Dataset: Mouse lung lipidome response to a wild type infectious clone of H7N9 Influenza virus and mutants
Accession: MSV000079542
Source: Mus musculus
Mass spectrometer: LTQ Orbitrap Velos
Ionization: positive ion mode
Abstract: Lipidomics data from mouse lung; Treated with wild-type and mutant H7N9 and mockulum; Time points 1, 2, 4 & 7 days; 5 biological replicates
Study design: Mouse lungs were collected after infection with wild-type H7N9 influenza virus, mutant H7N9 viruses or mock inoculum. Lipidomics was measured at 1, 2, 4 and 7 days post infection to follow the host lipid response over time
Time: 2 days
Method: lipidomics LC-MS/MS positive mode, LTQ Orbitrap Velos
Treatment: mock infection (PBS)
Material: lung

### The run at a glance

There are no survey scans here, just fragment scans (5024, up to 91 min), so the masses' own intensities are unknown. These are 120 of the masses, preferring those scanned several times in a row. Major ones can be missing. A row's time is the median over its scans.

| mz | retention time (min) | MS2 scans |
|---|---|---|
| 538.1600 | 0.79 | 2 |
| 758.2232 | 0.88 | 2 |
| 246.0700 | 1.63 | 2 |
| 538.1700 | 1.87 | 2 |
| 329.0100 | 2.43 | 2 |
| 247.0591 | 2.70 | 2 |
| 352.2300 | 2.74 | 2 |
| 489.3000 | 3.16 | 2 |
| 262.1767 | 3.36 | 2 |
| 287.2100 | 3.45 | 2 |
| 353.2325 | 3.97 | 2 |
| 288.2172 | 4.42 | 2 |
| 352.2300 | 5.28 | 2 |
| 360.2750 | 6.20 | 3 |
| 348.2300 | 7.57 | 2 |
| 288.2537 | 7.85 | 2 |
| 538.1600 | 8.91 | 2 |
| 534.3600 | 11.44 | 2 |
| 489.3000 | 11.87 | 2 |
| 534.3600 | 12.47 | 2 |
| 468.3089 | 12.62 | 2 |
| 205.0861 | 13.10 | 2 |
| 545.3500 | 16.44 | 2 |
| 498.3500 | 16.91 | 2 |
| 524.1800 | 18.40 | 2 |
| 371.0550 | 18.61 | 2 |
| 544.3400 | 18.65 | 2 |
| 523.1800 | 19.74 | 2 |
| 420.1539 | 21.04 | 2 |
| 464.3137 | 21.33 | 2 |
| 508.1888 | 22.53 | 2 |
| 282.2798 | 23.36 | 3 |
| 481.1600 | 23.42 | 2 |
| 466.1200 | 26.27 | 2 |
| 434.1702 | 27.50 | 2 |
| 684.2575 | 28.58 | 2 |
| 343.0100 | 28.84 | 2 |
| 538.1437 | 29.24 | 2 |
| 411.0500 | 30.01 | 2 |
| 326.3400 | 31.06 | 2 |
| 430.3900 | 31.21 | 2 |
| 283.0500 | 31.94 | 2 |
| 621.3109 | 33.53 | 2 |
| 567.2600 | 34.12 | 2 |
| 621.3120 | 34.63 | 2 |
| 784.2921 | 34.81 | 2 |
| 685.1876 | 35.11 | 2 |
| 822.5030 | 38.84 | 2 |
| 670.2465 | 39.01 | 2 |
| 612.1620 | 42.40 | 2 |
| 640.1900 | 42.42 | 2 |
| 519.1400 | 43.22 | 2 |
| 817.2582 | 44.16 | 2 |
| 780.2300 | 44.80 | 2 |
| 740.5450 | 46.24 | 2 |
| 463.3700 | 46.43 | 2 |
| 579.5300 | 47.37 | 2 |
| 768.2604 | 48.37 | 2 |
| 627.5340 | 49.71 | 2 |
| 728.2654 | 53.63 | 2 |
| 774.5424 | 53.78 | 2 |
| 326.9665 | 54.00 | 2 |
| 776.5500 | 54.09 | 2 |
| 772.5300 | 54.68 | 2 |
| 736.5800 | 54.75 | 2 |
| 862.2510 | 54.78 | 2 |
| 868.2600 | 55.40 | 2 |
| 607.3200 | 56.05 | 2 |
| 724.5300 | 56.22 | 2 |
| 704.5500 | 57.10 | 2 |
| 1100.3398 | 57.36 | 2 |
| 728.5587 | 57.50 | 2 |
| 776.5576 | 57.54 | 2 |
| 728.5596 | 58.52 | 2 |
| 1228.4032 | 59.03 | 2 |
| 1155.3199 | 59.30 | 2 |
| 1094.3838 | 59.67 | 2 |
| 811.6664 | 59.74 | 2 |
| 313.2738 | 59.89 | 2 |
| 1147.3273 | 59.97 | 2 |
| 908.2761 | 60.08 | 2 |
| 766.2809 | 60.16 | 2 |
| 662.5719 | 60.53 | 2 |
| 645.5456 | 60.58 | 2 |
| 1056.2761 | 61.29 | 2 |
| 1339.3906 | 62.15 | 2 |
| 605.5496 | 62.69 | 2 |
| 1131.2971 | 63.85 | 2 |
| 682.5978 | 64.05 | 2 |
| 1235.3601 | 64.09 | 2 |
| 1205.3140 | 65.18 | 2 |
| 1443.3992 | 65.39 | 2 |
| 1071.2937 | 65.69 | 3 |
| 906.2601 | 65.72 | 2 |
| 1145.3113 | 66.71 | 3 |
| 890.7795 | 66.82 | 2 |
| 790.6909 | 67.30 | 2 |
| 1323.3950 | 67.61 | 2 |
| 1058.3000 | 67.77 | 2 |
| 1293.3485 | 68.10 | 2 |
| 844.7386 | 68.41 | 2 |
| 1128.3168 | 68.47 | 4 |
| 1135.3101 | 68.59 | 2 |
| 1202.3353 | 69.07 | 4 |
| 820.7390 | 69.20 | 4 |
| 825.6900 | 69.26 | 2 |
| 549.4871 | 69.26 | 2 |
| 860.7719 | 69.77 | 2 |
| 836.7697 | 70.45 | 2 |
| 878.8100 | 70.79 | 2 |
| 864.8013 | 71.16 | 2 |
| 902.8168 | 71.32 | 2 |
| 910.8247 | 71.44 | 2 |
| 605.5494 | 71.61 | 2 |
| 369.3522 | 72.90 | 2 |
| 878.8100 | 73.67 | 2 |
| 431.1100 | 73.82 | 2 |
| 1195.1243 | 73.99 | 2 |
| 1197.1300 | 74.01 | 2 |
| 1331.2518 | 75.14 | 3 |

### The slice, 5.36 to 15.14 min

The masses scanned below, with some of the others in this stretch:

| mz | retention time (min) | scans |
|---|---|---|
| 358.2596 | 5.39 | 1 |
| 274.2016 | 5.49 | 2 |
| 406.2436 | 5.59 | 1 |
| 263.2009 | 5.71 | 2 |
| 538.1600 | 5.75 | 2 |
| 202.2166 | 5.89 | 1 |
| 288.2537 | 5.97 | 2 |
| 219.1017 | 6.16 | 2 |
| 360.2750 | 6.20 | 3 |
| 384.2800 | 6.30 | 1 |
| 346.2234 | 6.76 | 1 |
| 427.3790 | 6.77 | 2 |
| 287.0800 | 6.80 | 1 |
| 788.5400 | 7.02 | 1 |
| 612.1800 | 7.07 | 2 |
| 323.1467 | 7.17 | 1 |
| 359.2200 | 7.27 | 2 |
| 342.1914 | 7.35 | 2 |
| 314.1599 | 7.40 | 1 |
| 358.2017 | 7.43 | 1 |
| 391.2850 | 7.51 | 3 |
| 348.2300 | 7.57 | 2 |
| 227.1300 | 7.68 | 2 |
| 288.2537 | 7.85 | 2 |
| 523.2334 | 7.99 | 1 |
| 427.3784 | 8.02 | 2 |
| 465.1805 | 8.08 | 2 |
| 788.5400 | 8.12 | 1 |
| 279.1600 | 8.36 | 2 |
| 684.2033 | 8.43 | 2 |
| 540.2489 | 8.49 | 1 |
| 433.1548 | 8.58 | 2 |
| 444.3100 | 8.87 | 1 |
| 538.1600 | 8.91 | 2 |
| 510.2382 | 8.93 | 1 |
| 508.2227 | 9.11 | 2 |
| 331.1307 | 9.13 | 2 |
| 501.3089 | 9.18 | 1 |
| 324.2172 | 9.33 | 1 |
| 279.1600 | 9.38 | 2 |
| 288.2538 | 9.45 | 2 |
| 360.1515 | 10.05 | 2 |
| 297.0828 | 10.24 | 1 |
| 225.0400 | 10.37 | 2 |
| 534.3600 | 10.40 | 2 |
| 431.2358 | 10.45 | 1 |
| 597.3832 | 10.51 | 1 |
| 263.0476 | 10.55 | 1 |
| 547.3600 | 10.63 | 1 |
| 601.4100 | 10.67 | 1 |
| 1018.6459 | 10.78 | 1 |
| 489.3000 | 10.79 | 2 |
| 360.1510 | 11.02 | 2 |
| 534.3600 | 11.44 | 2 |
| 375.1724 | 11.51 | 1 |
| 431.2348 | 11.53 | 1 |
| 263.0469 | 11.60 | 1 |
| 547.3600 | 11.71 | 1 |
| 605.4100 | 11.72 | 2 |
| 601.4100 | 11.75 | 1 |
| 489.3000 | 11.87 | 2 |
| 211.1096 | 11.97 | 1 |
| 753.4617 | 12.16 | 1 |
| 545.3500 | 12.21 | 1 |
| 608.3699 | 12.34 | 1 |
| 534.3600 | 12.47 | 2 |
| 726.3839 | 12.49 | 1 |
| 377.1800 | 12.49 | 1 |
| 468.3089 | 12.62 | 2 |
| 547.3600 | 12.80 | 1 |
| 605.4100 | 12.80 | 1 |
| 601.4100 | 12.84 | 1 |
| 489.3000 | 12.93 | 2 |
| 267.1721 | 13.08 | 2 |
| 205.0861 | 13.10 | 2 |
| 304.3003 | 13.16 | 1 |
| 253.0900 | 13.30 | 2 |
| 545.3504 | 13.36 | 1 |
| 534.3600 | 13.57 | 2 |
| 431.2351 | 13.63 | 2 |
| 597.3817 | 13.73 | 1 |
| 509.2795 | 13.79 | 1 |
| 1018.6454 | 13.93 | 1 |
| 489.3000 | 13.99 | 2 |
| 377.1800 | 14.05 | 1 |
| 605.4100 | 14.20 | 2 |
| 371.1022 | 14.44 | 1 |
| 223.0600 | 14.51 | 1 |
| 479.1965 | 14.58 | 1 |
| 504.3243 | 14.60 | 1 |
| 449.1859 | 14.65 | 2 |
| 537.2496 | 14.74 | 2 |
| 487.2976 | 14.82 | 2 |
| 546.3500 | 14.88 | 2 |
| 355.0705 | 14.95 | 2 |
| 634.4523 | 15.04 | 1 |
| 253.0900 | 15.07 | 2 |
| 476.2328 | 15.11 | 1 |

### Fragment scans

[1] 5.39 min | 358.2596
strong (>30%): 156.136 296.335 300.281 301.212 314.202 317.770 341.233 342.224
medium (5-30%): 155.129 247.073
Precursor loses NH3 to 341.233. By mass alone: 155.129 C7H15N4+. No confident formula. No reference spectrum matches.

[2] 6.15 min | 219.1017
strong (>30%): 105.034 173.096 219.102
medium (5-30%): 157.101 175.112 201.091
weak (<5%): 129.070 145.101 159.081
The ion is C13H15O3+. Confidence 0.99.
Assigned peaks:
- m/z 105.034 C7H5O+
- m/z 157.101 C12H13+ (loss of CH2O3)
- m/z 173.096 C12H13O+ (loss of CH2O2)
- m/z 175.112 C12H15O+ (loss of CO2)
- m/z 201.091 C13H13O2+ (loss of H2O)
- m/z 219.102 C13H15O3+ (precursor)

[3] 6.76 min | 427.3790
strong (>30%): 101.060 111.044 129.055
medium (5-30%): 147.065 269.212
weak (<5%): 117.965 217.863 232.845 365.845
C26H51O4+; most likely C26H50O4 as [M+H]+. No structure assigned. Confidence 0.99. Likely class: Fatty Acyls.
Possible structures for C26H50O4 [M+H]+ (probability):
- bis(8-methylnonyl) hexanedioate, CC(C)CCCCCCCOC(=O)CCCCC(=O)OCCCCCCCC(C)C: 21%
- didecyl hexanedioate, CCCCCCCCCCOC(=O)CCCCC(=O)OCCCCCCCCCC: 8%
- bis(5-methyl-2-propan-2-ylhexyl) hexanedioate, CC(C)CCC(COC(=O)CCCCC(=O)OCC(CCC(C)C)C(C)C)C(C)C: 3%
- none of these: 68%
Assigned peaks:
- m/z 101.060 C5H9O2+
- m/z 111.044 C6H7O2+
- m/z 129.055 C6H9O3+
- m/z 147.065 C6H11O4+
- m/z 269.212 C16H29O3+

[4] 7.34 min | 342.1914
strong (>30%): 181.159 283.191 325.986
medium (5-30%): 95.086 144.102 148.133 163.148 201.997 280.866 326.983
By mass alone: 163.148 C12H19+, 148.133 C7H18NO2+, 144.102 C7H14NO2+, 95.086 C7H11+. No confident formula. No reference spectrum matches.

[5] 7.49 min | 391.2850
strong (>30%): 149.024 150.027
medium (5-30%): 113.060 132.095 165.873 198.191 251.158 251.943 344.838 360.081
C24H39O4+; most likely C24H38O4 as [M+H]+. No structure assigned. Confidence 0.71. Likely class: Benzene and substituted derivatives.
Assigned peaks:
- m/z 113.060 C6H9O2+
- m/z 149.024 C8H5O3+

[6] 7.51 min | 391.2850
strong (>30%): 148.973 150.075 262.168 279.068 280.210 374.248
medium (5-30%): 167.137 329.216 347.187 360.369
Ion formula probably C24H39O4+. A better scan would help confirm this. Some main peaks are unassigned, so the spectrum may be mixed.

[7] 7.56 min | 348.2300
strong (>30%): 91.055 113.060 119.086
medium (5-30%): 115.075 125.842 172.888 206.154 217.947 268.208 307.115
By mass alone: 119.086 C9H11+, 115.075 C6H11O2+, 113.060 C6H9O2+, 91.055 C7H7+. Possible markers: 91.055 (benzyl or tropylium). No confident formula. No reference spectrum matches.

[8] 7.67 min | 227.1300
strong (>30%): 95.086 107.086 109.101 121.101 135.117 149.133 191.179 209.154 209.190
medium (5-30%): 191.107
By mass alone: 149.133 C11H17+, 135.117 C10H15+, 121.101 C9H13+, 109.101 C8H13+, 107.086 C8H11+, 95.086 C7H11+. No confident formula. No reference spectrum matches.

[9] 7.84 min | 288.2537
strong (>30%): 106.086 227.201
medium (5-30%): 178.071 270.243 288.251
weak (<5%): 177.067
[M+H]+ of C16H33NO3; probably Lauryl diethanolamide, CCCCCCCCCCCC(=O)N(CCO)CCO or a near isomer. Confidence 0.82. Likely class: Fatty Acyls.
Possible structures for C16H33NO3 [M+H]+ (probability):
- Lauryl diethanolamide, CCCCCCCCCCCC(=O)N(CCO)CCO: 43%
- none of these: 57%
Assigned peaks:
- m/z 106.086 C4H12NO2+
- m/z 227.201 C14H27O2+ (loss of C2H7NO)
- m/z 270.243 C16H32NO2+ (loss of H2O)
- m/z 288.251 C16H34NO3+ (precursor)

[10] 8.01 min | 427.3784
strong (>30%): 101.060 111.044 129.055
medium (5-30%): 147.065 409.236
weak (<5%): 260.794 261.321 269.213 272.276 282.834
C26H51O4+; most likely C26H50O4 as [M+H]+. No structure assigned. Confidence 0.99. Likely class: Fatty Acyls.
Possible structures for C26H50O4 [M+H]+ (probability):
- bis(8-methylnonyl) hexanedioate, CC(C)CCCCCCCOC(=O)CCCCC(=O)OCCCCCCCC(C)C: 21%
- didecyl hexanedioate, CCCCCCCCCCOC(=O)CCCCC(=O)OCCCCCCCCCC: 8%
- bis(5-methyl-2-propan-2-ylhexyl) hexanedioate, CC(C)CCC(COC(=O)CCCCC(=O)OCC(CCC(C)C)C(C)C)C(C)C: 3%
- none of these: 68%
Assigned peaks:
- m/z 101.060 C5H9O2+
- m/z 111.044 C6H7O2+
- m/z 129.055 C6H9O3+
- m/z 147.065 C6H11O4+
- m/z 269.213 C16H29O3+

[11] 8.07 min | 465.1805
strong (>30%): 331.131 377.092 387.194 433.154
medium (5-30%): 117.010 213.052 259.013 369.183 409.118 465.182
Precursor loses CH4O to 433.154, C4H8 to 409.118. Tentative formulas, best first: C20H35O8P2+ 0.61. The first would be C20H34O8P2 as [M+H]+. Under C20H35O8P2+: peaks explained: 433.154 C19H31O7P2+, 409.118 C16H27O8P2+, 377.092 C15H23O7P2+, 369.183 C19H30O5P+, 259.013 C6H13O7P2+. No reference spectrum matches.

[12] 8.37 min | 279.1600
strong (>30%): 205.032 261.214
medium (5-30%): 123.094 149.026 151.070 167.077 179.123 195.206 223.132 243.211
The ion is C16H23O4+. A better scan would help confirm this. Some main peaks are unassigned, so the spectrum may be mixed.

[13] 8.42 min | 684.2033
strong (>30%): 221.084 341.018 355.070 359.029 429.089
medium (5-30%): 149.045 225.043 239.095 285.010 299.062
Likely siloxane background ion. Confidence 0.95.

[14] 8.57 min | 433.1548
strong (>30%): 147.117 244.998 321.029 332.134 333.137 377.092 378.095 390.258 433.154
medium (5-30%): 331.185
Precursor loses C4H8 to 377.092. By mass alone: 147.117 C11H15+. No confident formula. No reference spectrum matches.

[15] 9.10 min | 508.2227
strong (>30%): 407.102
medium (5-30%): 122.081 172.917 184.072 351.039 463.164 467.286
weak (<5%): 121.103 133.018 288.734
Precursor loses C2H7N to 463.164. By mass alone: 122.081 C4H12NO3+. No confident formula. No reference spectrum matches.

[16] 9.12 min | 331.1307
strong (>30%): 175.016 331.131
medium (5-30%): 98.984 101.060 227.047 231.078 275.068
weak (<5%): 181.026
Ion formula probably C15H24O6P+. Confidence 0.50.
Possible structures for C15H23O6P [M+H]+ (probability):
- CCCCOP(=O)(OCC1(CO)COC1)Oc1ccccc1 (in silico): 15%
- none of these: 85%
Assigned peaks:
- m/z 98.984 H4O4P+
- m/z 101.060 C5H9O2+
- m/z 175.016 C6H8O4P+
- m/z 227.047 C10H12O4P+
- m/z 231.078 C10H16O4P+
- m/z 275.068 C11H16O6P+ (loss of C4H8)
- m/z 331.131 C15H24O6P+ (precursor)

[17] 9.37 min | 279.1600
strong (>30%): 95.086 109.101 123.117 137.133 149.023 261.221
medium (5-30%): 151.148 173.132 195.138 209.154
C16H23O4+; most likely C16H22O4 as [M+H]+. No structure assigned. Confidence 0.95. Likely class: Benzene and substituted derivatives.
Assigned peaks:
- m/z 95.086 C7H11+
- m/z 109.101 C8H13+
- m/z 123.117 C9H15+
- m/z 137.133 C10H17+
- m/z 149.023 C8H5O3+
- m/z 151.148 C11H19+
- m/z 173.132 C13H17+
- m/z 195.138 C12H19O2+ (loss of C4H4O2)
- m/z 209.154 C13H21O2+ (loss of C3H2O2)

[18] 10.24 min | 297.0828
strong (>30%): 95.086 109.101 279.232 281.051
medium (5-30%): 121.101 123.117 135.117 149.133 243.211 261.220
By mass alone: 95.086 C7H11+. No confident formula. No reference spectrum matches.

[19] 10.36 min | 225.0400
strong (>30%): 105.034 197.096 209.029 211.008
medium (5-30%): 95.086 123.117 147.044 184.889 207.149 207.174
No confident formula. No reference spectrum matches.

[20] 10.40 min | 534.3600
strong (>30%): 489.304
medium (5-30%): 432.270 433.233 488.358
Precursor loses C2H7N to 489.304. Tentative formulas, best first: C31H52NO4S+ 0.13. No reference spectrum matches.

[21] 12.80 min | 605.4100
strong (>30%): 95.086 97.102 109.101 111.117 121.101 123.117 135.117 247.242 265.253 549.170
By mass alone: 135.117 C10H15+, 123.117 C9H15+, 121.101 C9H13+, 111.117 C8H15+, 109.101 C8H13+, 97.102 C7H13+, 95.086 C7H11+. Tentative formulas, best first: C32H61O8S+ 0.16. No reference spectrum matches.

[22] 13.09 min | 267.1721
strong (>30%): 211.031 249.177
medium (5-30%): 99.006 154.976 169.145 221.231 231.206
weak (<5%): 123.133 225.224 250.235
The ion is C12H28O4P+. A better scan would help confirm this. Some main peaks are unassigned, so the spectrum may be mixed.

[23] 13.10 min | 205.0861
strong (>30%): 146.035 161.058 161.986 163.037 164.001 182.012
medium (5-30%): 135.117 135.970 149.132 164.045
No confident formula. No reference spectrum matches.

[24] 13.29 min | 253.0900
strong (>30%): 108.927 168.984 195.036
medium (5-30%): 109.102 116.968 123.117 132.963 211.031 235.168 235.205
By mass alone: 123.117 C9H15+, 109.102 C8H13+. No confident formula. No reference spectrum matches.

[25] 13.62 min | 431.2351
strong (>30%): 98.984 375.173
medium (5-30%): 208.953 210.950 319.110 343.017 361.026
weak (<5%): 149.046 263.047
Precursor loses C4H8 to 375.173. Tentative formulas, best first: C25H36O4P+ 0.15. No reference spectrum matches.

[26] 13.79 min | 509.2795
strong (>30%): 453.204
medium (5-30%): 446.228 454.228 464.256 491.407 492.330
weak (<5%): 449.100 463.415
Ion formula probably C29H43NaO4P+. This ion alone may not settle the call.

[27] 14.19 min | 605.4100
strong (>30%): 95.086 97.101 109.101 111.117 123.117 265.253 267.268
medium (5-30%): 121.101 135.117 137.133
By mass alone: 137.133 C10H17+, 135.117 C10H15+, 123.117 C9H15+, 121.101 C9H13+, 111.117 C8H15+, 109.101 C8H13+, 97.101 C7H13+, 95.086 C7H11+. Tentative formulas, best first: C41H53N2O2+ 0.09. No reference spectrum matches.

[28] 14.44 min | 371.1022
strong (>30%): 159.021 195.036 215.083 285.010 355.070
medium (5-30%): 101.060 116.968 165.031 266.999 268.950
Likely siloxane background ion. A better scan would help confirm this. Confidence 0.90.

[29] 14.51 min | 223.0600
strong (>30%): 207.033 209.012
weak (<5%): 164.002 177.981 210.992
Likely siloxane background ion. Confidence 0.95.

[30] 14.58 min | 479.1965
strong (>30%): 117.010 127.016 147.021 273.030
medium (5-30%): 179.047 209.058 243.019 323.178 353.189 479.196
C21H37O8P2+; most likely C21H36O8P2 as [M+H]+. No structure assigned. Confidence 0.81.
Possible structures for C21H36O8P2 [M+H]+ (probability):
- COP(=O)(OC)OCC1(CO)COP(Oc2ccc(C(C)(C)C)cc2C(C)(C)C)OC1 (in silico): 13%
- none of these: 87%
Assigned peaks:
- m/z 127.016 C2H8O4P+
- m/z 147.021 C5H8O3P+
- m/z 179.047 C6H12O4P+
- m/z 209.058 C7H14O5P+
- m/z 243.019 C6H13O6P2+
- m/z 273.030 C7H15O7P2+
- m/z 323.178 C18H28O3P+
- m/z 353.189 C19H30O4P+
- m/z 479.196 C21H37O8P2+ (precursor)

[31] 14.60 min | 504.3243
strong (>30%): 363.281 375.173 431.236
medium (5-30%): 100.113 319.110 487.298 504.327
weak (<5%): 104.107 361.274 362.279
Ion formula probably C29H47NO4P+. Confidence 0.59.
Possible structures for C29H43O4P [M+NH4]+ (probability):
- CC(C)(C)c1cc2c(c(C(C)(C)C)c1)OP(=O)(O)Oc1c(cc(C(C)(C)C)cc1C(C)(C)C)C2: 28%
- none of these: 72%
Assigned peaks:
- m/z 319.110 C17H20O4P+
- m/z 375.173 C21H28O4P+
- m/z 431.236 C25H36O4P+ (loss of C4H11N)
- m/z 487.298 C29H44O4P+ (loss of NH3)
- m/z 504.327 C29H47NO4P+ (precursor)

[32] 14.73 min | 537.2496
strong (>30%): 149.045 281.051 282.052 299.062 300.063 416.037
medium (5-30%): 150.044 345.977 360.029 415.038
By mass alone: 149.045 C5H9O5+. No confident formula. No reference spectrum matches.

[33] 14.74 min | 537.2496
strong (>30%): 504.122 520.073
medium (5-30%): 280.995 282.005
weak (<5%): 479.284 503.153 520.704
Likely siloxane background ion. A better scan would help confirm this. Confidence 0.93.

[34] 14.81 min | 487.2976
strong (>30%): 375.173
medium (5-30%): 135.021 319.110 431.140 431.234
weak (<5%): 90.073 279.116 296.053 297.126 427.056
C29H44O4P+; most likely C29H43O4P as [M+H]+. No structure assigned. Confidence 0.74.
Possible structures for C29H43O4P [M+H]+ (probability):
- CC(C)(C)c1cc2c(c(C(C)(C)C)c1)OP(=O)(O)Oc1c(cc(C(C)(C)C)cc1C(C)(C)C)C2: 31%
- none of these: 69%
Assigned peaks:
- m/z 135.021 C4H8O3P+
- m/z 319.110 C17H20O4P+
- m/z 375.173 C21H28O4P+
- m/z 431.234 C25H36O4P+ (loss of C4H8)

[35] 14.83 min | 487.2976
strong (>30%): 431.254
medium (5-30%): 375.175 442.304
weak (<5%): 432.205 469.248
Ion formula probably C29H44O4P+. A better scan would help confirm this.

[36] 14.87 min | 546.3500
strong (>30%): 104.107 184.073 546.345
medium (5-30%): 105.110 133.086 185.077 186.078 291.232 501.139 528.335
By mass alone: 133.086 C6H13O3+, 104.107 C5H14NO+. Possible markers: 133.086 (polyethylene glycol unit), 104.107 (choline). No confident formula. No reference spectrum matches.

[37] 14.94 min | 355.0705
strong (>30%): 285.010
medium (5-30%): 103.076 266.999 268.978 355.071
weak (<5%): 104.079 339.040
Likely siloxane background ion. Confidence 0.95.

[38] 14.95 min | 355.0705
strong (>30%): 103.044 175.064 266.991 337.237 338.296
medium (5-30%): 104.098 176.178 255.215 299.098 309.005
Likely siloxane background ion. A better scan would help confirm this. Confidence 0.93.

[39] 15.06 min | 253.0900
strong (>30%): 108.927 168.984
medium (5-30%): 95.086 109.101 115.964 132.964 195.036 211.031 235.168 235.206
By mass alone: 109.101 C8H13+, 95.086 C7H11+. No confident formula. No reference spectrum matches.

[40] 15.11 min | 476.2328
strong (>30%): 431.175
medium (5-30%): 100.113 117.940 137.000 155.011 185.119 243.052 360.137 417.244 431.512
Precursor loses C2H7N to 431.175. By mass alone: 100.113 C6H14N+. No confident formula. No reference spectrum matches.

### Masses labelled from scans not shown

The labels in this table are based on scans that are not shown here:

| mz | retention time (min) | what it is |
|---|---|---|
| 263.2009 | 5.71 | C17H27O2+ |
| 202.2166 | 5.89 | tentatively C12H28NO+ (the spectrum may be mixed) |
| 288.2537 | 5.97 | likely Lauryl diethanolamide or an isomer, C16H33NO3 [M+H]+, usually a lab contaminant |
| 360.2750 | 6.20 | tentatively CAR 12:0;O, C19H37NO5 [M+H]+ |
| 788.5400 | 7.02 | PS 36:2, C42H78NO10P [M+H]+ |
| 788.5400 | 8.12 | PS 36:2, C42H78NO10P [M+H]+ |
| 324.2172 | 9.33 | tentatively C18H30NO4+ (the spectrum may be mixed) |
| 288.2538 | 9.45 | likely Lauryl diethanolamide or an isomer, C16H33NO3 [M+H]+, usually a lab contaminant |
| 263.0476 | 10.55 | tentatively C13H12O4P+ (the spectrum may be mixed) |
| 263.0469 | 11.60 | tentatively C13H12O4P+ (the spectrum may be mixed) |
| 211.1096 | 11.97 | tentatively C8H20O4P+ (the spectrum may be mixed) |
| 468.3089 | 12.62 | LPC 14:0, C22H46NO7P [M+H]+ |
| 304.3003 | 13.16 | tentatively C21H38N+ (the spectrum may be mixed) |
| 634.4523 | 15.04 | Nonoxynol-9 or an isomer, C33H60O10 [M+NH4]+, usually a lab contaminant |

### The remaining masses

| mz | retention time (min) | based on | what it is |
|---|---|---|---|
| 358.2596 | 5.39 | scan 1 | unknown |
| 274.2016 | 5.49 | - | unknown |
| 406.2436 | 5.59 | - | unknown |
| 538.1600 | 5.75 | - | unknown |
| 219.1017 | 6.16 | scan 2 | C13H15O3+ |
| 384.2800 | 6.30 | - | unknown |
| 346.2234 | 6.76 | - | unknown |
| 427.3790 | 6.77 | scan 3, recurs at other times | probably C26H50O4 [M+H]+ (perhaps background, or a peak's tail) |
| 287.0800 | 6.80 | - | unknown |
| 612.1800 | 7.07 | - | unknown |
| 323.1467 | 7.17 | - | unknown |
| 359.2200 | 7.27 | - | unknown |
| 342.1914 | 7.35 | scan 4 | unknown |
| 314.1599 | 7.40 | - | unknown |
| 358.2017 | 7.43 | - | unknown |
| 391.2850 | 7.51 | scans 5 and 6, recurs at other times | probably C24H38O4 [M+H]+ (perhaps background, or a peak's tail) |
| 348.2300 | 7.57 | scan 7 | unknown |
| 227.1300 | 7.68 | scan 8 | unknown |
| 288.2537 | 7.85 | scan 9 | likely Lauryl diethanolamide or an isomer, C16H33NO3 [M+H]+, usually a lab contaminant |
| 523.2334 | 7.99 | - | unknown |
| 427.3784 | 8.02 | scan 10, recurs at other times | probably C26H50O4 [M+H]+ (perhaps background, or a peak's tail) |
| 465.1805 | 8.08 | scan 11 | unknown |
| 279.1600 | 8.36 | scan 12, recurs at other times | probably C16H23O4+ (the spectrum may be mixed) (perhaps background, or a peak's tail) |
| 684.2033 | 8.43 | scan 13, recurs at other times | probably a siloxane background ion (perhaps background, or a peak's tail) |
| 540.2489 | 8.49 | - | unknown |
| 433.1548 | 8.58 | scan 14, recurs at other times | unknown (perhaps background, or a peak's tail) |
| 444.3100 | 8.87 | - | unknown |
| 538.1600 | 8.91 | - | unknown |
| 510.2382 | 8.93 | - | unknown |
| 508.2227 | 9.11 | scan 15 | unknown |
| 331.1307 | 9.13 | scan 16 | tentatively C15H24O6P+ |
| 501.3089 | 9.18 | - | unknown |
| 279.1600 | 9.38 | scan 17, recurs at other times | probably C16H22O4 [M+H]+ (perhaps background, or a peak's tail) |
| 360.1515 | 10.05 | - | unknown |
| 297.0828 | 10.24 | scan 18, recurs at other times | unknown (perhaps background, or a peak's tail) |
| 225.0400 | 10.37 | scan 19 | unknown |
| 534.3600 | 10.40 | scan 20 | unknown |
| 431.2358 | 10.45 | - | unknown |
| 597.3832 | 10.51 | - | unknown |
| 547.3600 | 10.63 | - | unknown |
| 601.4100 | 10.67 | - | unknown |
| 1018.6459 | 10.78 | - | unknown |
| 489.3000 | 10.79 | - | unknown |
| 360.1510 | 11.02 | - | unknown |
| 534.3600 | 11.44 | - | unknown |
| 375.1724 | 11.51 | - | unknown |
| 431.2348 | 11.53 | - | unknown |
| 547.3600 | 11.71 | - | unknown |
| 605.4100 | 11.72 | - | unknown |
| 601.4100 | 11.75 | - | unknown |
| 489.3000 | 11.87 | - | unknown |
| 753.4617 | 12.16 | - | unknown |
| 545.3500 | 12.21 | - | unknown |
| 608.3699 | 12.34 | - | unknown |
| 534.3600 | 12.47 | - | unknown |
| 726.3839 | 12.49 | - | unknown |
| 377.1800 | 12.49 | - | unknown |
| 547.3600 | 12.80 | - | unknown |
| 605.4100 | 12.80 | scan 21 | unknown |
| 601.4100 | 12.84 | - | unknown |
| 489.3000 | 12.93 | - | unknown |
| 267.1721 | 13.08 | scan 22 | probably C12H28O4P+ (the spectrum may be mixed) |
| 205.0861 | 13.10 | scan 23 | unknown |
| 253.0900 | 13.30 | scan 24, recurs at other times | unknown (perhaps background, or a peak's tail) |
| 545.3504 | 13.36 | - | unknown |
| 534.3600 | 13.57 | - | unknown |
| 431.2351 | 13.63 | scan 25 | unknown |
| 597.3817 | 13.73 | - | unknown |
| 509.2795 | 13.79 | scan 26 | tentatively C29H43NaO4P+ |
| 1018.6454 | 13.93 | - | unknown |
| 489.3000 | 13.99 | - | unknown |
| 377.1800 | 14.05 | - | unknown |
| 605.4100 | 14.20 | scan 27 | unknown |
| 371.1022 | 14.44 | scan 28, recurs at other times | probably a siloxane background ion (perhaps background, or a peak's tail) |
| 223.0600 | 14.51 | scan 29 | probably a siloxane background ion |
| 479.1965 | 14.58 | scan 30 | probably C21H36O8P2 [M+H]+ |
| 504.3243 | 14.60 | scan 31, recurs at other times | tentatively C29H47NO4P+ (perhaps background, or a peak's tail) |
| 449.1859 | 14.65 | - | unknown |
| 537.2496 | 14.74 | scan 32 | unknown |
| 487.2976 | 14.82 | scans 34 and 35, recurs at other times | probably C29H43O4P [M+H]+ (perhaps background, or a peak's tail) |
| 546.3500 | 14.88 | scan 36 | unknown |
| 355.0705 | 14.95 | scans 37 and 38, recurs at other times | probably a siloxane background ion (perhaps background, or a peak's tail) |
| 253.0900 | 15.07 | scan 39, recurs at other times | unknown (perhaps background, or a peak's tail) |
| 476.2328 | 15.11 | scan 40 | unknown |